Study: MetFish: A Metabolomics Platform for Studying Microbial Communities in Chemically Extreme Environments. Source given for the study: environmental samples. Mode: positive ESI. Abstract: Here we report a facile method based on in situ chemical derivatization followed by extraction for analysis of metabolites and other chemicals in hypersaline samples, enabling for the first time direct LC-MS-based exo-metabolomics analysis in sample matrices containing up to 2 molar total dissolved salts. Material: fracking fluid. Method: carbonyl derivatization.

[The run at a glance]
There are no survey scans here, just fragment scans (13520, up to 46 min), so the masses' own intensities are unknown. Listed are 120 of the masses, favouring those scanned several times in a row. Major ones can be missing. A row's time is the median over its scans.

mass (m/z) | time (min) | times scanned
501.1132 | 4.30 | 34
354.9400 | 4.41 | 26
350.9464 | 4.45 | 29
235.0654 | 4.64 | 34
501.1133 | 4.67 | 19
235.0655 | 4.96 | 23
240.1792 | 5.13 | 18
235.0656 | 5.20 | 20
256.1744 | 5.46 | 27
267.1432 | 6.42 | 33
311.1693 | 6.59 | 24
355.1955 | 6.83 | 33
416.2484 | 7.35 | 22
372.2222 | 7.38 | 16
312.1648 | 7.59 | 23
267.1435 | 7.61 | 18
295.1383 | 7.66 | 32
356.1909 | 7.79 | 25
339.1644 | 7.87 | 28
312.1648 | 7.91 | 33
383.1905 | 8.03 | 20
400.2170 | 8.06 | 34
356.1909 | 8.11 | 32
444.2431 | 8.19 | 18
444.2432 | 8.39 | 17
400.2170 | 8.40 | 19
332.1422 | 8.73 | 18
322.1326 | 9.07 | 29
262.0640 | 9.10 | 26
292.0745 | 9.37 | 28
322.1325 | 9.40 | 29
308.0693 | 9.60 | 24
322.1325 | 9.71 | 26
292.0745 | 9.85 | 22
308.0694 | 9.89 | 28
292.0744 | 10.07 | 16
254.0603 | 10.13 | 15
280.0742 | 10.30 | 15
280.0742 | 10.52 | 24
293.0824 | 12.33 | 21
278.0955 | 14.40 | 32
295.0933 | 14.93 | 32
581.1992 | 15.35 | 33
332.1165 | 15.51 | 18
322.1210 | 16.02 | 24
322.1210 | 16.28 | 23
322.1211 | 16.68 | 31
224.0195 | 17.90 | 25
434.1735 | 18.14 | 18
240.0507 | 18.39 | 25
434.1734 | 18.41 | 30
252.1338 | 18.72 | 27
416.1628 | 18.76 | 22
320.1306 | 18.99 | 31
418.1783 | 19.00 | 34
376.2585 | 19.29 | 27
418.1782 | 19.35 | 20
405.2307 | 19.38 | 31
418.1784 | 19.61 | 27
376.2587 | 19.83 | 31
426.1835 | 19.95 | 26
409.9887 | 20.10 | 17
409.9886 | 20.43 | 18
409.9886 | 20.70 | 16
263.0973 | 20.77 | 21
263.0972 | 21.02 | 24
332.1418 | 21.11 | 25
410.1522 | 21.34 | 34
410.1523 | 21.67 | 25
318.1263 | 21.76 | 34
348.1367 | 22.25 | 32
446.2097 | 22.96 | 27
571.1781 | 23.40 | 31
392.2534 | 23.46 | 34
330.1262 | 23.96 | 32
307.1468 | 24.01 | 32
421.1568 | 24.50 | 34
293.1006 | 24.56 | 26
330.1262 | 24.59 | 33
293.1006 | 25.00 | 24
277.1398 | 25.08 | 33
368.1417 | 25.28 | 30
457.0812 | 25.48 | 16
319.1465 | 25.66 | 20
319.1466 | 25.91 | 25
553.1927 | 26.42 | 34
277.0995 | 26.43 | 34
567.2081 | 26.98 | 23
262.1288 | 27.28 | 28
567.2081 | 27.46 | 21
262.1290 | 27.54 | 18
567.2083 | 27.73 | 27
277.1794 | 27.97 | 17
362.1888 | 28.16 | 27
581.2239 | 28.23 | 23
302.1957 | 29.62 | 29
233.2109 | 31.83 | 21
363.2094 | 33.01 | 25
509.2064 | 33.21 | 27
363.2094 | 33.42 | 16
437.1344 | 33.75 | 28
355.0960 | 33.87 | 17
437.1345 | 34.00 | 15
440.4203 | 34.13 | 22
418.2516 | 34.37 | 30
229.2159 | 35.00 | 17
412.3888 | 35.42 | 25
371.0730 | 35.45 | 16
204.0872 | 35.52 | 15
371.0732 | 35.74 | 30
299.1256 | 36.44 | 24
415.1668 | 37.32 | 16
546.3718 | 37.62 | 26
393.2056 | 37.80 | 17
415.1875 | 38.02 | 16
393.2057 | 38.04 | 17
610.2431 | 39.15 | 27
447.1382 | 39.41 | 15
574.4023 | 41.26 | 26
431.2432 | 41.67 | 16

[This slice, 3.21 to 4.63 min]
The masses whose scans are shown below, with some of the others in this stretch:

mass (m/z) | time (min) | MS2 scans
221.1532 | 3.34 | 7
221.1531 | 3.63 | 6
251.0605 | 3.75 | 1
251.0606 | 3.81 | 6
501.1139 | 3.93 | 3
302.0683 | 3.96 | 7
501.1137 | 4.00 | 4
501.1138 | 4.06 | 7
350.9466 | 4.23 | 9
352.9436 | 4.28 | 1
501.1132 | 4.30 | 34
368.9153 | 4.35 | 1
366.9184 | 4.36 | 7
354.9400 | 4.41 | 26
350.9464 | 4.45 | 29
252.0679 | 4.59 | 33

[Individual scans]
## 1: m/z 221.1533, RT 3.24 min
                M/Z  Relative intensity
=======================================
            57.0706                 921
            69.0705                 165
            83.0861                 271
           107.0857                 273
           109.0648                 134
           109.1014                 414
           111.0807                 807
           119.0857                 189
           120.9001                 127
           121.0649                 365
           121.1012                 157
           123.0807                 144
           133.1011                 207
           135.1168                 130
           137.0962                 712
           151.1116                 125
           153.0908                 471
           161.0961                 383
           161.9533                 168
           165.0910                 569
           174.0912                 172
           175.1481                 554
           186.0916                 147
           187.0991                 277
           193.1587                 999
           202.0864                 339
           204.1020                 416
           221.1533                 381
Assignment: The ion is C14H21O2+.
Peak assignments:
57.0706 = C4H9+
69.0705 = C5H9+
83.0861 = C6H11+
107.0857 = C8H11+
109.0648 = C7H9O+
109.1014 = C8H13+
111.0807 = C7H11O+
119.0857 = C9H11+
121.0649 = C8H9O+
121.1012 = C9H13+
123.0807 = C8H11O+
133.1011 = C10H13+
135.1168 = C10H15+
137.0962 = C9H13O+
151.1116 = C10H15O+
153.0908 = C9H13O2+
161.0961 = C11H13O+
165.0910 = C10H13O2+
175.1481 = C13H19+
193.1587 = C13H21O+
221.1533 = precursor

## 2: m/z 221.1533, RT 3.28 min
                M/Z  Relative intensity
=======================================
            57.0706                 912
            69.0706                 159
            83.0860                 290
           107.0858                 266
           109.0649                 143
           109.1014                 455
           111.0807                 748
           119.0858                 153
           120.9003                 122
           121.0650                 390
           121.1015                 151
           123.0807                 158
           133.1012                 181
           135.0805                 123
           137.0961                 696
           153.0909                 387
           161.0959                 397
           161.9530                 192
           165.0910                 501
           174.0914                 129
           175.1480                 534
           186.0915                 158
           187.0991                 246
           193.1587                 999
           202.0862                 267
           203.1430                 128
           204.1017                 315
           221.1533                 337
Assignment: The ion is C14H21O2+.
Peak assignments:
57.0706 = C4H9+
69.0706 = C5H9+
83.0860 = C6H11+
107.0858 = C8H11+
109.0649 = C7H9O+
109.1014 = C8H13+
111.0807 = C7H11O+
119.0858 = C9H11+
121.0650 = C8H9O+
121.1015 = C9H13+
123.0807 = C8H11O+
133.1012 = C10H13+
135.0805 = C9H11O+
137.0961 = C9H13O+
153.0909 = C9H13O2+
161.0959 = C11H13O+
165.0910 = C10H13O2+
175.1480 = C13H19+
193.1587 = C13H21O+
203.1430 = C14H19O+
221.1533 = precursor

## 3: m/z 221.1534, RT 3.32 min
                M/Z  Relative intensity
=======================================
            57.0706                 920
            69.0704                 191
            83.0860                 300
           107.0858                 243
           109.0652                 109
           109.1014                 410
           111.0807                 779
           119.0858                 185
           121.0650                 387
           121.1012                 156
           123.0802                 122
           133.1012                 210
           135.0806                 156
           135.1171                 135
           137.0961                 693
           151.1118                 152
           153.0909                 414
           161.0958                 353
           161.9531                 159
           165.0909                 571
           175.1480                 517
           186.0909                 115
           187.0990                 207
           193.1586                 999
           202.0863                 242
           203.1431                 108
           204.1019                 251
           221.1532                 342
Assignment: The ion is C14H21O2+.
Peak assignments:
57.0706 = C4H9+
69.0704 = C5H9+
83.0860 = C6H11+
107.0858 = C8H11+
109.0652 = C7H9O+
109.1014 = C8H13+
111.0807 = C7H11O+
119.0858 = C9H11+
121.0650 = C8H9O+
121.1012 = C9H13+
123.0802 = C8H11O+
133.1012 = C10H13+
135.0806 = C9H11O+
135.1171 = C10H15+
137.0961 = C9H13O+
151.1118 = C10H15O+
153.0909 = C9H13O2+
161.0958 = C11H13O+
165.0909 = C10H13O2+
175.1480 = C13H19+
193.1586 = C13H21O+
203.1431 = C14H19O+
221.1532 = precursor

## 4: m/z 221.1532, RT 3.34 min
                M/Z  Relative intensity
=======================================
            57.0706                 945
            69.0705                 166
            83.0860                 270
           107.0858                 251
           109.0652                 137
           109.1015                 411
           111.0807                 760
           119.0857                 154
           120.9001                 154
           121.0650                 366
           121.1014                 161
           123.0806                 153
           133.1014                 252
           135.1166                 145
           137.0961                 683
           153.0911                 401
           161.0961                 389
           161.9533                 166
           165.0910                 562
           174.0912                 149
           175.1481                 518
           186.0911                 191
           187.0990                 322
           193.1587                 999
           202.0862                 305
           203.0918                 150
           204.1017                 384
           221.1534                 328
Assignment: The ion is C14H21O2+.
Peak assignments:
57.0706 = C4H9+
69.0705 = C5H9+
83.0860 = C6H11+
107.0858 = C8H11+
109.0652 = C7H9O+
109.1015 = C8H13+
111.0807 = C7H11O+
119.0857 = C9H11+
121.0650 = C8H9O+
121.1014 = C9H13+
123.0806 = C8H11O+
133.1014 = C10H13+
135.1166 = C10H15+
137.0961 = C9H13O+
153.0911 = C9H13O2+
161.0961 = C11H13O+
165.0910 = C10H13O2+
175.1481 = C13H19+
193.1587 = C13H21O+
221.1534 = precursor

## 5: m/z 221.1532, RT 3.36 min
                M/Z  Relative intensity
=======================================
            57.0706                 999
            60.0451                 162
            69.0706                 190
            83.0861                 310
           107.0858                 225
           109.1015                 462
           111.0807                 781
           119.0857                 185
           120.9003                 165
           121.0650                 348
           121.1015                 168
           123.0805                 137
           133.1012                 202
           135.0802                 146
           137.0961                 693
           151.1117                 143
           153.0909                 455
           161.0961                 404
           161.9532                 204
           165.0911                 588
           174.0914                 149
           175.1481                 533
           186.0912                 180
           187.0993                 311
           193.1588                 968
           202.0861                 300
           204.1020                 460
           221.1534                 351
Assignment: The ion is C14H21O2+.
Peak assignments:
57.0706 = C4H9+
69.0706 = C5H9+
83.0861 = C6H11+
107.0858 = C8H11+
109.1015 = C8H13+
111.0807 = C7H11O+
119.0857 = C9H11+
121.0650 = C8H9O+
121.1015 = C9H13+
123.0805 = C8H11O+
133.1012 = C10H13+
135.0802 = C9H11O+
137.0961 = C9H13O+
151.1117 = C10H15O+
153.0909 = C9H13O2+
161.0961 = C11H13O+
165.0911 = C10H13O2+
175.1481 = C13H19+
193.1588 = C13H21O+
221.1534 = precursor

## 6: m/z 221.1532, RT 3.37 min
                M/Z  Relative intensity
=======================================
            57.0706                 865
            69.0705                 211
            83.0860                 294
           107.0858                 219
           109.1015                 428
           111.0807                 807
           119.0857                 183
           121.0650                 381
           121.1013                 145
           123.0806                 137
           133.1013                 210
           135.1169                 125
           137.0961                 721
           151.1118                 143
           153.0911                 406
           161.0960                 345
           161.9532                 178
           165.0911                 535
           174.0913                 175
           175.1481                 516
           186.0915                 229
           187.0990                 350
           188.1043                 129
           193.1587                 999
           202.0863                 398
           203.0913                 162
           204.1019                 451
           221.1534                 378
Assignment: The ion is C14H21O2+.
Peak assignments:
57.0706 = C4H9+
69.0705 = C5H9+
83.0860 = C6H11+
107.0858 = C8H11+
109.1015 = C8H13+
111.0807 = C7H11O+
119.0857 = C9H11+
121.0650 = C8H9O+
121.1013 = C9H13+
123.0806 = C8H11O+
133.1013 = C10H13+
135.1169 = C10H15+
137.0961 = C9H13O+
151.1118 = C10H15O+
153.0911 = C9H13O2+
161.0960 = C11H13O+
165.0911 = C10H13O2+
175.1481 = C13H19+
193.1587 = C13H21O+
221.1534 = precursor

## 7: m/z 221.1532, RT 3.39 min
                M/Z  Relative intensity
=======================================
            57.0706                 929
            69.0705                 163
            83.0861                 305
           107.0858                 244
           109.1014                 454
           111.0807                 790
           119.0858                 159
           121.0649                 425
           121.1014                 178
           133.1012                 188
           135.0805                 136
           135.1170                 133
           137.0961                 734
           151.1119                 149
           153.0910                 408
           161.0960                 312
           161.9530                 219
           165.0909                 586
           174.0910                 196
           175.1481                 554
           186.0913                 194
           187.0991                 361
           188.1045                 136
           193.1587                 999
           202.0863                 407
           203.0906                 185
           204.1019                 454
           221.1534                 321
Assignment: The ion is C14H21O2+.
Peak assignments:
57.0706 = C4H9+
69.0705 = C5H9+
83.0861 = C6H11+
107.0858 = C8H11+
109.1014 = C8H13+
111.0807 = C7H11O+
119.0858 = C9H11+
121.0649 = C8H9O+
121.1014 = C9H13+
133.1012 = C10H13+
135.0805 = C9H11O+
135.1170 = C10H15+
137.0961 = C9H13O+
151.1119 = C10H15O+
153.0910 = C9H13O2+
161.0960 = C11H13O+
165.0909 = C10H13O2+
175.1481 = C13H19+
193.1587 = C13H21O+
221.1534 = precursor

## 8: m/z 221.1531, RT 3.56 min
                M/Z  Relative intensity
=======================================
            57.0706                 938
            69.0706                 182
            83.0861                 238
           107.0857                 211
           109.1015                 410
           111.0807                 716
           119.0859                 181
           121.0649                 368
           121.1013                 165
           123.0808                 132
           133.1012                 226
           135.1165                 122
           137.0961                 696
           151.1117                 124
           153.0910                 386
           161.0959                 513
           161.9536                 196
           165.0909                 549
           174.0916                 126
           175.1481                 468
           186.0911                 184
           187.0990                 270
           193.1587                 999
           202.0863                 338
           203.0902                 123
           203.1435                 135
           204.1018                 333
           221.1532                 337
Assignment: The ion is C14H21O2+.
Peak assignments:
57.0706 = C4H9+
69.0706 = C5H9+
83.0861 = C6H11+
107.0857 = C8H11+
109.1015 = C8H13+
111.0807 = C7H11O+
119.0859 = C9H11+
121.0649 = C8H9O+
121.1013 = C9H13+
123.0808 = C8H11O+
133.1012 = C10H13+
135.1165 = C10H15+
137.0961 = C9H13O+
151.1117 = C10H15O+
153.0910 = C9H13O2+
161.0959 = C11H13O+
165.0909 = C10H13O2+
175.1481 = C13H19+
193.1587 = C13H21O+
203.1435 = C14H19O+
221.1532 = precursor

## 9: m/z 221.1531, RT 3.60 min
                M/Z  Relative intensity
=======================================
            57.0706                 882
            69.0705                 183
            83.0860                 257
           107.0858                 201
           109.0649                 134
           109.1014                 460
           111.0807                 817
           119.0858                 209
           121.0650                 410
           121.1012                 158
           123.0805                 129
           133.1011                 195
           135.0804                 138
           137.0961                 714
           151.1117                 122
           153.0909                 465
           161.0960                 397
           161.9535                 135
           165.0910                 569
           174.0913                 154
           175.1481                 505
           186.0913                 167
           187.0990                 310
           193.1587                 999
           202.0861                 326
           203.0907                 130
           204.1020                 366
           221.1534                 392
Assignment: The ion is C14H21O2+.
Peak assignments:
57.0706 = C4H9+
69.0705 = C5H9+
83.0860 = C6H11+
107.0858 = C8H11+
109.0649 = C7H9O+
109.1014 = C8H13+
111.0807 = C7H11O+
119.0858 = C9H11+
121.0650 = C8H9O+
121.1012 = C9H13+
123.0805 = C8H11O+
133.1011 = C10H13+
135.0804 = C9H11O+
137.0961 = C9H13O+
151.1117 = C10H15O+
153.0909 = C9H13O2+
161.0960 = C11H13O+
165.0910 = C10H13O2+
175.1481 = C13H19+
193.1587 = C13H21O+
221.1534 = precursor

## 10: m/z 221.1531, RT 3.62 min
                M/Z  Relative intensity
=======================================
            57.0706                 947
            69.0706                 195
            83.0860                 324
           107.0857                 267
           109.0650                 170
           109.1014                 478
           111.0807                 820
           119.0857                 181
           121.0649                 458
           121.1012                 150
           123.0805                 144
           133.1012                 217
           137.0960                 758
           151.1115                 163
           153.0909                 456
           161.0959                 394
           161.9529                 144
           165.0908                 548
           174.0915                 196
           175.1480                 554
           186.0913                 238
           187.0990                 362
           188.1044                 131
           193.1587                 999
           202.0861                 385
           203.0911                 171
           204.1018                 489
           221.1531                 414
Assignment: The ion is C14H21O2+.
Peak assignments:
57.0706 = C4H9+
69.0706 = C5H9+
83.0860 = C6H11+
107.0857 = C8H11+
109.0650 = C7H9O+
109.1014 = C8H13+
111.0807 = C7H11O+
119.0857 = C9H11+
121.0649 = C8H9O+
121.1012 = C9H13+
123.0805 = C8H11O+
133.1012 = C10H13+
137.0960 = C9H13O+
151.1115 = C10H15O+
153.0909 = C9H13O2+
161.0959 = C11H13O+
165.0908 = C10H13O2+
175.1480 = C13H19+
193.1587 = C13H21O+
221.1531 = precursor

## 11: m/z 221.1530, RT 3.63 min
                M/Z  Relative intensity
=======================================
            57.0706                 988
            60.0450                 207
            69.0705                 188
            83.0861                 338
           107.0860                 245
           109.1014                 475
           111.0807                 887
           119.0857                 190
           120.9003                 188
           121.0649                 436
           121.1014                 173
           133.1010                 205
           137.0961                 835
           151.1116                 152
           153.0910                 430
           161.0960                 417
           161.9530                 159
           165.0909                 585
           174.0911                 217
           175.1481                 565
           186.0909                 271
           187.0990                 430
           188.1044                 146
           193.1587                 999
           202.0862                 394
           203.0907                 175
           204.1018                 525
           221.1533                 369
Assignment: The ion is C14H21O2+.
Peak assignments:
57.0706 = C4H9+
69.0705 = C5H9+
83.0861 = C6H11+
107.0860 = C8H11+
109.1014 = C8H13+
111.0807 = C7H11O+
119.0857 = C9H11+
121.0649 = C8H9O+
121.1014 = C9H13+
133.1010 = C10H13+
137.0961 = C9H13O+
151.1116 = C10H15O+
153.0910 = C9H13O2+
161.0960 = C11H13O+
165.0909 = C10H13O2+
175.1481 = C13H19+
193.1587 = C13H21O+
221.1533 = precursor

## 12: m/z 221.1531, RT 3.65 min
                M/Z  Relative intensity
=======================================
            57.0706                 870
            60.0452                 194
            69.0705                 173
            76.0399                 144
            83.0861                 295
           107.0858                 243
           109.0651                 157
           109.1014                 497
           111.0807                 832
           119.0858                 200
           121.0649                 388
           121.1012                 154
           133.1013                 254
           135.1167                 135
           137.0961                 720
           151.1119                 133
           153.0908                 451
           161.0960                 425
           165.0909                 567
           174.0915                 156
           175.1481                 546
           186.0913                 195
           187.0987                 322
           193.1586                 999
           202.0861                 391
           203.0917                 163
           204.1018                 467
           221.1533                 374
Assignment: The ion is C14H21O2+.
Peak assignments:
57.0706 = C4H9+
69.0705 = C5H9+
83.0861 = C6H11+
107.0858 = C8H11+
109.0651 = C7H9O+
109.1014 = C8H13+
111.0807 = C7H11O+
119.0858 = C9H11+
121.0649 = C8H9O+
121.1012 = C9H13+
133.1013 = C10H13+
135.1167 = C10H15+
137.0961 = C9H13O+
151.1119 = C10H15O+
153.0908 = C9H13O2+
161.0960 = C11H13O+
165.0909 = C10H13O2+
175.1481 = C13H19+
193.1586 = C13H21O+
221.1533 = precursor

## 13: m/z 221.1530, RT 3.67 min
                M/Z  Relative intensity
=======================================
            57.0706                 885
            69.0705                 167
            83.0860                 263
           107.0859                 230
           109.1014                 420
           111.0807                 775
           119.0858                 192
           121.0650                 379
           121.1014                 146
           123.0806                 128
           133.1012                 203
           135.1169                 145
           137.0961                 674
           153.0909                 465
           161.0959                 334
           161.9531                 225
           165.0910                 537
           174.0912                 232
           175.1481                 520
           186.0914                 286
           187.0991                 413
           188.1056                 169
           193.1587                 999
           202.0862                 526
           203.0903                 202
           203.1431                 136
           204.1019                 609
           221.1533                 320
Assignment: The ion is C14H21O2+.
Peak assignments:
57.0706 = C4H9+
69.0705 = C5H9+
83.0860 = C6H11+
107.0859 = C8H11+
109.1014 = C8H13+
111.0807 = C7H11O+
119.0858 = C9H11+
121.0650 = C8H9O+
121.1014 = C9H13+
123.0806 = C8H11O+
133.1012 = C10H13+
135.1169 = C10H15+
137.0961 = C9H13O+
153.0909 = C9H13O2+
161.0959 = C11H13O+
165.0910 = C10H13O2+
175.1481 = C13H19+
193.1587 = C13H21O+
203.1431 = C14H19O+
221.1533 = precursor

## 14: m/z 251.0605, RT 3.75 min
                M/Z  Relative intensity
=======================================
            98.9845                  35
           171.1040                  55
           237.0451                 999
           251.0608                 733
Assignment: Tentative composition C10H11N4O2S+.
Peak assignments:
237.0451 = C9H9N4O2S+
251.0608 = precursor

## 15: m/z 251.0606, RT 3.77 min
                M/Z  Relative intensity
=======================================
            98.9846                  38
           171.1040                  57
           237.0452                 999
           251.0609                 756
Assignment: Tentative composition C10H11N4O2S+.
Peak assignments:
237.0452 = C9H9N4O2S+
251.0609 = precursor

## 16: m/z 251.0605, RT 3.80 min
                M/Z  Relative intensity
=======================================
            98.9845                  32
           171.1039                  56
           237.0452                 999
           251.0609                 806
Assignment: Tentative composition C10H11N4O2S+.
Peak assignments:
237.0452 = C9H9N4O2S+
251.0609 = precursor

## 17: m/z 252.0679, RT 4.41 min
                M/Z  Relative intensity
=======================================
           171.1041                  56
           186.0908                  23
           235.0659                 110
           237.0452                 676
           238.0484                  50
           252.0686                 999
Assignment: C12H14NO3S+; most likely C12H13NO3S as [M+H]+. No structure assigned. Class: Naphthalenes.
Possible structures for C12H13NO3S [M+H]+ (probability):
Dansyl acid, CN(C)c1cccc2c(S(=O)(=O)O)cccc12 (0.32)
5-(dimethylamino)-2-naphthalenesulfonic acid, CN(C)c1cccc2cc(S(=O)(=O)O)ccc12 (0.03)
not listed (0.65)

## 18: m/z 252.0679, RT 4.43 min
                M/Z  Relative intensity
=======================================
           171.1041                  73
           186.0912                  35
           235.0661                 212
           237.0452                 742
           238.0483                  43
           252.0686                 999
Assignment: C12H14NO3S+; most likely C12H13NO3S as [M+H]+. No structure assigned. Class: Naphthalenes.
Possible structures for C12H13NO3S [M+H]+ (probability):
Dansyl acid, CN(C)c1cccc2c(S(=O)(=O)O)cccc12 (0.32)
5-(dimethylamino)-2-naphthalenesulfonic acid, CN(C)c1cccc2cc(S(=O)(=O)O)ccc12 (0.03)
not listed (0.65)
Peak assignments:
186.0912 = C12H12NO+
252.0686 = precursor

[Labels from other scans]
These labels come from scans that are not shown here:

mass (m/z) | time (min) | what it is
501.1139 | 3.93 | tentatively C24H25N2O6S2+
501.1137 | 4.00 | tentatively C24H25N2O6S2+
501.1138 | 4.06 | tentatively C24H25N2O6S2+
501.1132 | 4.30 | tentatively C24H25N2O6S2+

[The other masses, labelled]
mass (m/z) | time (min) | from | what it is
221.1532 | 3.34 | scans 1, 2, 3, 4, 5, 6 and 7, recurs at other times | C14H21O2+ (perhaps background, or a peak's tail)
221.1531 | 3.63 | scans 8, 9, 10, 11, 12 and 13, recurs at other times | C14H21O2+ (perhaps background, or a peak's tail)
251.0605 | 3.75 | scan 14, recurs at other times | tentatively C10H11N4O2S+ (perhaps background, or a peak's tail)
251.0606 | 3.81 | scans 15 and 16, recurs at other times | tentatively C10H11N4O2S+ (perhaps background, or a peak's tail)
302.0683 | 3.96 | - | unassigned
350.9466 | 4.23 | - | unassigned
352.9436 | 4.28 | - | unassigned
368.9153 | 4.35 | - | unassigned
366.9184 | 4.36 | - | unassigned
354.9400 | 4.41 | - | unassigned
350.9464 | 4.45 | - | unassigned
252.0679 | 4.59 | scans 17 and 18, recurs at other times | probably C12H13NO3S [M+H]+ (perhaps background, or a peak's tail)